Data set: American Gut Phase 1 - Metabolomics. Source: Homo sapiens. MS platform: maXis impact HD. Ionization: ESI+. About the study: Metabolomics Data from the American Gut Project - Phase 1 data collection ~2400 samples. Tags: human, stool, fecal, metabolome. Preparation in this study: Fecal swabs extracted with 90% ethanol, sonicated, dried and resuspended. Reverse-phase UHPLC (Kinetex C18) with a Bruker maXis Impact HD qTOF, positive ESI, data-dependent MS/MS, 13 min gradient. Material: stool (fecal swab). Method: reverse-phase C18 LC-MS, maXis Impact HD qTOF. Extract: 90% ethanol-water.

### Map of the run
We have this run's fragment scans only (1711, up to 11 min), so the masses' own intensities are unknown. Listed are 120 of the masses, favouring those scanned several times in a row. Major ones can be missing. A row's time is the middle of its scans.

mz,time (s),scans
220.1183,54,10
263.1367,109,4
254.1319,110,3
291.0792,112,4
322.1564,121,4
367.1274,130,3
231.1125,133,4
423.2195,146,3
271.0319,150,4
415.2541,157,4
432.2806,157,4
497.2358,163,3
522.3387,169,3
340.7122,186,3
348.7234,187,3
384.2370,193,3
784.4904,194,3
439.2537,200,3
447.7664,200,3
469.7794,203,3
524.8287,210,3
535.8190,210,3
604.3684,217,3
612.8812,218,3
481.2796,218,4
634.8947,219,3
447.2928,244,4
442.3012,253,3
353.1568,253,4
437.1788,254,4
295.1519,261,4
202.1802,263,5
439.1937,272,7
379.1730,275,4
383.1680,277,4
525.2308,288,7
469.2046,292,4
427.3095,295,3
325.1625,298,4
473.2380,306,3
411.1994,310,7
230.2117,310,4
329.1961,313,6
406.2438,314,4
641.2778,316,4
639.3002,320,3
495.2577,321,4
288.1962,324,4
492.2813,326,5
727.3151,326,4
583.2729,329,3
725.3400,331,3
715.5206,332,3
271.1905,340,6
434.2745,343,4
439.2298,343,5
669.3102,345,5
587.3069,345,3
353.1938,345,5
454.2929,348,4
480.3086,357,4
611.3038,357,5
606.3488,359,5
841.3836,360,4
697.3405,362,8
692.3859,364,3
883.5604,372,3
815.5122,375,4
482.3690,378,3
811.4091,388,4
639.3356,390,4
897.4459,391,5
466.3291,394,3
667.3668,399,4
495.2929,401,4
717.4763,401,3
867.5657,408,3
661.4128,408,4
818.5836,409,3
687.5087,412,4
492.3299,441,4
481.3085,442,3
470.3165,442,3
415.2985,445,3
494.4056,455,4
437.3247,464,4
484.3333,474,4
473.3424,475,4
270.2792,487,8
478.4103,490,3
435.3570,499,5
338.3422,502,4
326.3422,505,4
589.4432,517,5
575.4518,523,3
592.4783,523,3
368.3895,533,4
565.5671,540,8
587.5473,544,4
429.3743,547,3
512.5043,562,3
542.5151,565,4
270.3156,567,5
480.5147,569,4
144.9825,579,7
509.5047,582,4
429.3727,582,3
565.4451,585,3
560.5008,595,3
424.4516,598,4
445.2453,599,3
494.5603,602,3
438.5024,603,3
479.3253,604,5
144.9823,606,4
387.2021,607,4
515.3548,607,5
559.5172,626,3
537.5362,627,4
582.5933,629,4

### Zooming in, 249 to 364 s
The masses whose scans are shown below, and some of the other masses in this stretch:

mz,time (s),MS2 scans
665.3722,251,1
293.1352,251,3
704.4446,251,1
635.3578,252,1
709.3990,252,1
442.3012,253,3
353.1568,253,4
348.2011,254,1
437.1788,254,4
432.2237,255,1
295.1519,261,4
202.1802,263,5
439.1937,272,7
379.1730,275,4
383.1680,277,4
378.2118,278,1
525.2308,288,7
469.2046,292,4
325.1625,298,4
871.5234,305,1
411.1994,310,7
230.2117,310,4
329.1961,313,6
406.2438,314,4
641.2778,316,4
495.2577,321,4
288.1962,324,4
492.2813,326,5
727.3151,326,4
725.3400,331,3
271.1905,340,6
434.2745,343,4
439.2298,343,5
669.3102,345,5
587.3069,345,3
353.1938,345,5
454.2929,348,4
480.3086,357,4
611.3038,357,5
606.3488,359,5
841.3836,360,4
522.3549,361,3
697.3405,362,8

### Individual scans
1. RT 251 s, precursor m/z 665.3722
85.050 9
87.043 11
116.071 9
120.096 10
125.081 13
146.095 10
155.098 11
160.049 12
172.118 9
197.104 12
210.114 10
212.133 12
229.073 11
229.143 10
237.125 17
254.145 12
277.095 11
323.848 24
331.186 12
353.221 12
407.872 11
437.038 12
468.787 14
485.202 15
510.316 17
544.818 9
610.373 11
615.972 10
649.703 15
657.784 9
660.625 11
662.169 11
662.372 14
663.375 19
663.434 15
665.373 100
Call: Best ion formula, uncertain: C30H58NaO14+. Another ion of the same compound would help confirm this. Much of the strong signal is not assigned to this ion.

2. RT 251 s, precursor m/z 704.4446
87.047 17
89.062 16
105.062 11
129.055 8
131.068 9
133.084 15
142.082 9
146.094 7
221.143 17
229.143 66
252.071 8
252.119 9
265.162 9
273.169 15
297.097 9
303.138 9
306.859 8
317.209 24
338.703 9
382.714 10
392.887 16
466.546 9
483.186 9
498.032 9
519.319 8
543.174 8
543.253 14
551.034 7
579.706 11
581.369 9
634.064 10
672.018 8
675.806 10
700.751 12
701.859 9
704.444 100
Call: Best ion formula, uncertain: C32H66NO15+. This scan alone may not settle the call.

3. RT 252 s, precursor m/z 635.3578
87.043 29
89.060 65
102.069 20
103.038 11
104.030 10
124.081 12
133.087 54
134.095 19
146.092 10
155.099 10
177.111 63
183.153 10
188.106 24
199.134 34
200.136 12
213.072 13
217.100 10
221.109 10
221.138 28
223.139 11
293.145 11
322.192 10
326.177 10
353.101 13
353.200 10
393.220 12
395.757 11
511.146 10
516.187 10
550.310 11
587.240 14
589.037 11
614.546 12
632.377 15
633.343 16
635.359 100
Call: Best ion formula, uncertain: C29H56NaO13+. Another ion of the same compound would help confirm this.

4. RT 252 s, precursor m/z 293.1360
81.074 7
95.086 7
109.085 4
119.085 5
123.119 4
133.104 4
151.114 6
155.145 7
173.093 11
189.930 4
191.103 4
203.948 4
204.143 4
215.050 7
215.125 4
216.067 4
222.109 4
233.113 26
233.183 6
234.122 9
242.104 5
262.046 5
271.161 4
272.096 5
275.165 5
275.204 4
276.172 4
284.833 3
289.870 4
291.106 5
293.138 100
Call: Neutral losses: C2H4O2 to 233.113. By mass alone: 119.085 C9H11+, 95.086 C7H11+.

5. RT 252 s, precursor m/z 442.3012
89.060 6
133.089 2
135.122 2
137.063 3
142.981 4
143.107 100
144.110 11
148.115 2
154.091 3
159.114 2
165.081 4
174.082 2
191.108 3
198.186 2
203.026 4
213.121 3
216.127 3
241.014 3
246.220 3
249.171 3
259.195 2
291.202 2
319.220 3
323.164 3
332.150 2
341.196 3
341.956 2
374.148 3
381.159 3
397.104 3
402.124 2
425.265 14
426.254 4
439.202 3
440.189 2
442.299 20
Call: Likely CCCCCC(=O)OCCOCCOCCOCCOCCOCCOCCO (C20H40O9, [M+NH4]+). This scan alone may not settle the call.
Chance of each structure for C20H40O9 [M+NH4]+: CCCCCC(=O)OCCOCCOCCOCCOCCOCCOCCO 0.70; something else 0.30
Assigned peaks: 89.060: C4H9O2+ (piece *CCOCCO); 143.107: C8H15O2+ (piece *CCOC(=O)CCCCC); 442.299: C20H44NO9+ precursor

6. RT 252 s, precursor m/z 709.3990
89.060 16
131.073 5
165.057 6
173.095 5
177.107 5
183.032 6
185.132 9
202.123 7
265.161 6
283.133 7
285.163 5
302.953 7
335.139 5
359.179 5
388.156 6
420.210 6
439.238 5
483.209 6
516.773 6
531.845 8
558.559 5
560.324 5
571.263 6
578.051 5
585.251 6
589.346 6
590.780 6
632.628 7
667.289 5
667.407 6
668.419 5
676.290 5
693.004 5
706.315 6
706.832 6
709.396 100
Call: Best ion formula, uncertain: C32H62NaO15+. Another ion of the same compound would help confirm this.

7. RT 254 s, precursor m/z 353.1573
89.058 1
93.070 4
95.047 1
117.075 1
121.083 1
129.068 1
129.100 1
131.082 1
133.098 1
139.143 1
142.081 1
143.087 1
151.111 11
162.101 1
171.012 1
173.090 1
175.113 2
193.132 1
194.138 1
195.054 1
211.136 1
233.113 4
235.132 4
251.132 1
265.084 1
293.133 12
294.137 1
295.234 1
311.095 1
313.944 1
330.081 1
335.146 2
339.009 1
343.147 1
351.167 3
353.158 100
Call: Best ion formula, uncertain: C16H26NaO7+.
Assigned peaks: 93.070: C7H9+; 95.047: C4H8NaO+; 151.111: C10H15O+; 233.113: C12H18NaO3+ (C4H8O4 lost); 235.132: C14H19O3+; 335.146: C16H24NaO6+ (H2O lost); 353.158: C16H26NaO7+ precursor

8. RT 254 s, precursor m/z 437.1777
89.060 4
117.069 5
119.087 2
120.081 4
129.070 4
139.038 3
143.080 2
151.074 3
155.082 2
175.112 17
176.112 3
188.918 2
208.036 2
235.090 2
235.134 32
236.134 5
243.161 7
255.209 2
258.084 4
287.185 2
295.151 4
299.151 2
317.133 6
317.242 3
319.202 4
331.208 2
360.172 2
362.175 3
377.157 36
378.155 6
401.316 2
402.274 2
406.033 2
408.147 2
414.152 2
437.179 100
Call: Neutral losses: C2H4O2 to 377.157. By mass alone: 129.070 C10H9+, 120.081 C8H10N+, 117.069 C9H9+, 89.060 C4H9O2+.

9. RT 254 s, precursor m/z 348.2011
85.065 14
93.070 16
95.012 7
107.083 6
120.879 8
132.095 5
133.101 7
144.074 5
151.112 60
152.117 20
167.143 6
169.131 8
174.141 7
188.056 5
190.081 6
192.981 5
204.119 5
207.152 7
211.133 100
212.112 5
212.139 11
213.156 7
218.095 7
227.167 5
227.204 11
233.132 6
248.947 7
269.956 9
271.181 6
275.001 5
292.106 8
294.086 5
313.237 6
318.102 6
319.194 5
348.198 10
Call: Best ion formula, uncertain: C16H30NO7+.
Chance of each structure for C16H26O7 [M+NH4]+: Picrocrocin, CC1=C(C=O)C(C)(C)CC(OC2OC(CO)C(O)C(O)C2O)C1 0.10; p-Mentha-1,8-diene-6,7-diol 7-glucoside, C=C(C)C1CC=C(COC2OC(CO)C(O)C(O)C2O)C(O)C1 0.06; something else 0.84
Assigned peaks: 85.065: C5H9O+; 93.070: C7H9+; 95.012: C5H3O2+; 151.112: C10H15O+ (C6H15NO6 lost); 167.143: C11H19O+ (C5H11NO6 lost); 211.133: C12H19O3+ (C4H11NO4 lost); 212.112: C7H18NO6+ (C9H12O lost); 348.198: C16H30NO7+ precursor

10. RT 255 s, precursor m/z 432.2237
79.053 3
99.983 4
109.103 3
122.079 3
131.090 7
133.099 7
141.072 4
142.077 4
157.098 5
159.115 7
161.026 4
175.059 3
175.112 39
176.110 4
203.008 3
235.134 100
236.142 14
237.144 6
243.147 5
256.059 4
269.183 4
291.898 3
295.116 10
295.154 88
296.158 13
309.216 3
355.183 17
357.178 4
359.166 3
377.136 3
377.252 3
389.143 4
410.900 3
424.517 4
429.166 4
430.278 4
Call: C20H34NO9+; most likely C20H30O9 as [M+NH4]+. No structure assigned. Likely class: Carboxylic acids and derivatives.
Chance of each structure for C20H30O9 [M+NH4]+: C=C(CCOC(C)=O)CC1CC(OC(C)=O)C(OC(C)=O)C(CCOC(C)=O)O1 0.13; CC(=O)OC(C)C(OC(C)=O)C(OC(C)=O)C(CCC1CCCC1=O)OC(C)=O (in silico) 0.03; something else 0.84
Assigned peaks: 175.112: C12H15O+; 235.134: C14H19O3+ (C6H15NO6 lost); 236.142: C17H18N+; 295.154: C16H23O5+ (C4H11NO4 lost)

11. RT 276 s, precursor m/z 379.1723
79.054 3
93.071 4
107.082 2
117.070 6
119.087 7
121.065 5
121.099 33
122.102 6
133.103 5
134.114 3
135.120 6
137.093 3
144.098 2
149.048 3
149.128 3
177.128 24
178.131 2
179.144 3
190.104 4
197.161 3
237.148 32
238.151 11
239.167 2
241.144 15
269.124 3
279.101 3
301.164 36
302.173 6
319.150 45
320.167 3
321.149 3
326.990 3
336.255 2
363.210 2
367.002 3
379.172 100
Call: C18H28NaO7+; most likely C18H28O7 as [M+Na]+. No structure assigned. Likely class: Carboxylic acids and derivatives.
Assigned peaks: 79.054: C6H7+; 93.071: C7H9+; 117.070: C9H9+; 121.065: C8H9O+; 137.093: C7H14NaO+; 177.128: C12H17O+; 179.144: C12H19O+; 237.148: C14H21O3+ (C4H7NaO4 lost); 241.144: C13H21O4+ (C5H7NaO3 lost); 301.164: C15H25O6+ (C3H3NaO lost); 319.150: C16H24NaO5+ (C2H4O2 lost); 379.172: C18H28NaO7+ precursor

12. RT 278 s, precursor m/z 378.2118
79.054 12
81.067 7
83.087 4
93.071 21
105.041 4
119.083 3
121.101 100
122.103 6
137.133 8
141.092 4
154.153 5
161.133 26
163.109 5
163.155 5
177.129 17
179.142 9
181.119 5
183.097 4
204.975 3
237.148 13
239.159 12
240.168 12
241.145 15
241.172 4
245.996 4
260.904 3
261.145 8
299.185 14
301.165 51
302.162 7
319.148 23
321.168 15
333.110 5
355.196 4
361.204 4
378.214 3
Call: C17H32NO8+; most likely C17H28O8 as [M+NH4]+. No structure assigned. Likely class: Carboxylic acids and derivatives.
Chance of each structure for C17H28O8 [M+NH4]+: [5-acetyloxy-3,3-bis(2-acetyloxyethyl)pentyl] acetate, CC(=O)OCCC(CCOC(C)=O)(CCOC(C)=O)CCOC(C)=O 0.14; 4,6,8-triacetyloxynonan-2-yl acetate, CC(=O)OC(C)CC(CC(CC(C)OC(C)=O)OC(C)=O)OC(C)=O 0.11; [(2R,3R,4R,5S)-3,4,5-triacetyloxynonan-2-yl] acetate, CCCCC(OC(C)=O)C(OC(C)=O)C(OC(C)=O)C(C)OC(C)=O 0.06; CC(=O)OCC(CCCCCC(COC(C)=O)OC(C)=O)OC(C)=O (in silico) 0.03; something else 0.66
Assigned peaks: 79.054: C6H7+; 121.101: C9H13+; 137.133: C10H17+; 161.133: C12H17+; 179.142: C12H19O+ (C5H13NO7 lost); 237.148: C14H21O3+; 241.145: C16H19NO+•; 299.185: C16H27O5+ (CH5NO3 lost); 301.165: C15H25O6+ (C2H7NO2 lost); 378.214: C17H32NO8+ precursor

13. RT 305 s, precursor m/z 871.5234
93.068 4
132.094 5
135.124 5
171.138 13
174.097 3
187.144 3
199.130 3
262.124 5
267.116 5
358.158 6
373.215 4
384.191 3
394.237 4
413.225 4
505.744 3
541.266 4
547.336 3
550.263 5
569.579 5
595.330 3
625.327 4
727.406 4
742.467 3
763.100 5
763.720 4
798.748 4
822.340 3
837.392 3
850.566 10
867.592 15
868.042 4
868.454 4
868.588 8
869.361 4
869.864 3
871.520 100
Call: Best ion formula, uncertain: C40H80NaO18+. Another ion of the same compound would help confirm this.

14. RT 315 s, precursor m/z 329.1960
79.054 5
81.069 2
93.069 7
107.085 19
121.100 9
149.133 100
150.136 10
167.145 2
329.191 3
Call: C17H29O6+; most likely C17H28O6 as [M+H]+. No structure assigned. Likely class: Carboxylic acids and derivatives.
Assigned peaks: 79.054: C6H7+; 93.069: C7H9+; 107.085: C8H11+; 121.100: C9H13+; 149.133: C11H17+ (C6H12O6 lost); 329.191: C17H29O6+ precursor

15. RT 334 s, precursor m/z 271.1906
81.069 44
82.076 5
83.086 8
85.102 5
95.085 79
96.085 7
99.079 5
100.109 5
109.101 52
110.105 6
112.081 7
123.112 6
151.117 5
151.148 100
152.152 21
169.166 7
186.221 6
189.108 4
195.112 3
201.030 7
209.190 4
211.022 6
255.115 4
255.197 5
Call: C15H27O4+; most likely C15H26O4 as [M+H]+. No structure assigned.
Chance of each structure for C15H26O4 [M+H]+: [(Z)-2-acetyloxyundec-5-enyl] acetate, CCCCCC=CCCC(COC(C)=O)OC(C)=O 0.08; CC(=O)OCCC1C(C)(C)CCCC1(C)OC(C)=O 0.04; CCCCCC=CCC(CCOC(C)=O)OC(C)=O (in silico) 0.03; something else 0.85
Assigned peaks: 81.069: C6H9+ (C9H18O4 lost); 83.086: C6H11+ (C9H16O4 lost); 85.102: C6H13+ (C9H14O4 lost); 95.085: C7H11+ (C8H16O4 lost); 109.101: C8H13+ (C7H14O4 lost); 151.148: C11H19+ (C4H8O4 lost); 209.190: C14H25O+ (CH2O3 lost)

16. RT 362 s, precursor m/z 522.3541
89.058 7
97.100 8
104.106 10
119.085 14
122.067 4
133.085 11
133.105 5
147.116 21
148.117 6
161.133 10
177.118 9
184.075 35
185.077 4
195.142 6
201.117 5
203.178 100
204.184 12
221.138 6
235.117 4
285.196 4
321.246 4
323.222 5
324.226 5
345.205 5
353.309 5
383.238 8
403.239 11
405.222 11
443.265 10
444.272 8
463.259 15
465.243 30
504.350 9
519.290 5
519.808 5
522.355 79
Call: The ion is C26H53NO7P+. Likely class: Glycerophospholipids.
Assigned peaks: 97.100: C7H13+; 104.106: C5H14NO+; 119.085: C9H11+; 147.116: C11H15+; 161.133: C12H17+; 184.075: C12H10NO+; 203.178: C15H23+; 345.205: C14H34O7P+ (C12H19N lost); 522.355: C26H53NO7P+ precursor

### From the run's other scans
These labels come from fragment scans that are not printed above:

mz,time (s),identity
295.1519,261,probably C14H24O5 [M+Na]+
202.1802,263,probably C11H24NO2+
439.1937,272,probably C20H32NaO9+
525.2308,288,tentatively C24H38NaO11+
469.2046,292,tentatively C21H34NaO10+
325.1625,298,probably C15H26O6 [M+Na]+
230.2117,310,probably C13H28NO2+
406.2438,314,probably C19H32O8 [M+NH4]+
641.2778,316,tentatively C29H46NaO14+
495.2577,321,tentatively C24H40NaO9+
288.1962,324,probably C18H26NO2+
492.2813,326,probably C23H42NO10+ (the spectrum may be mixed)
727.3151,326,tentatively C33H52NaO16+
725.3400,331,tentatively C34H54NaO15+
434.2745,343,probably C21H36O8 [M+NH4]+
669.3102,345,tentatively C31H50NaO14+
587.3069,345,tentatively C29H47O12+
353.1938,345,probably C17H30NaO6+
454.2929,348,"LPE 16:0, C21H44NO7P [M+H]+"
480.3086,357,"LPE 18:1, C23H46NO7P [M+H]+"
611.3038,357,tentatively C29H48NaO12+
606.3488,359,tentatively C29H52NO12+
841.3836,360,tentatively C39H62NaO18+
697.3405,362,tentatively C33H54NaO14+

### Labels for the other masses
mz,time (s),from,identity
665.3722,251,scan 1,tentatively C30H58NaO14+ (the spectrum may be mixed)
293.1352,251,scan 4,unlabelled
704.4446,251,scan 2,tentatively C32H66NO15+
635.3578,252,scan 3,tentatively C29H56NaO13+
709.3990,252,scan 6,tentatively C32H62NaO15+
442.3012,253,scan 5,"likely CCCCCC(=O)OCCOCCOCCOCCOCCOCCOCCO, C20H40O9 [M+NH4]+, usually a lab contaminant"
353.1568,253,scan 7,tentatively C16H26NaO7+
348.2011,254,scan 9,tentatively C16H30NO7+
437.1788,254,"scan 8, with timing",probably [M+Na]+ of the molecule that gives 432.2237 (C20H30O9)
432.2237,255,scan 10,probably C20H30O9 [M+NH4]+
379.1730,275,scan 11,probably C18H28O7 [M+Na]+
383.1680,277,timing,probably [M+Na]+ of the molecule that gives 378.2118 (C17H28O8)
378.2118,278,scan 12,probably C17H28O8 [M+NH4]+
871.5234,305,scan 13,tentatively C40H80NaO18+
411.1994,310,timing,probably [M+Na]+ of the molecule that gives 406.2438 (C19H32O8)
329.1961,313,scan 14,probably C17H28O6 [M+H]+
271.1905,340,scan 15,probably C15H26O4 [M+H]+
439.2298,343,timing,probably [M+Na]+ of the molecule that gives 434.2745 (C21H36O8)
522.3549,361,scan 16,C26H53NO7P+

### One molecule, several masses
- At 255 s, 2 masses probably come from one molecule, C20H30O9: 432.2237 [M+NH4]+ and 437.1788 [M+Na]+.
- At 278 s, 2 masses probably come from one molecule, C17H28O8: 378.2118 [M+NH4]+ and 383.1680 [M+Na]+.
- At 314 s, 2 masses probably come from one molecule, C19H32O8: 406.2438 [M+NH4]+ and 411.1994 [M+Na]+.
- At 343 s, 2 masses probably come from one molecule, C21H36O8: 434.2745 [M+NH4]+ and 439.2298 [M+Na]+.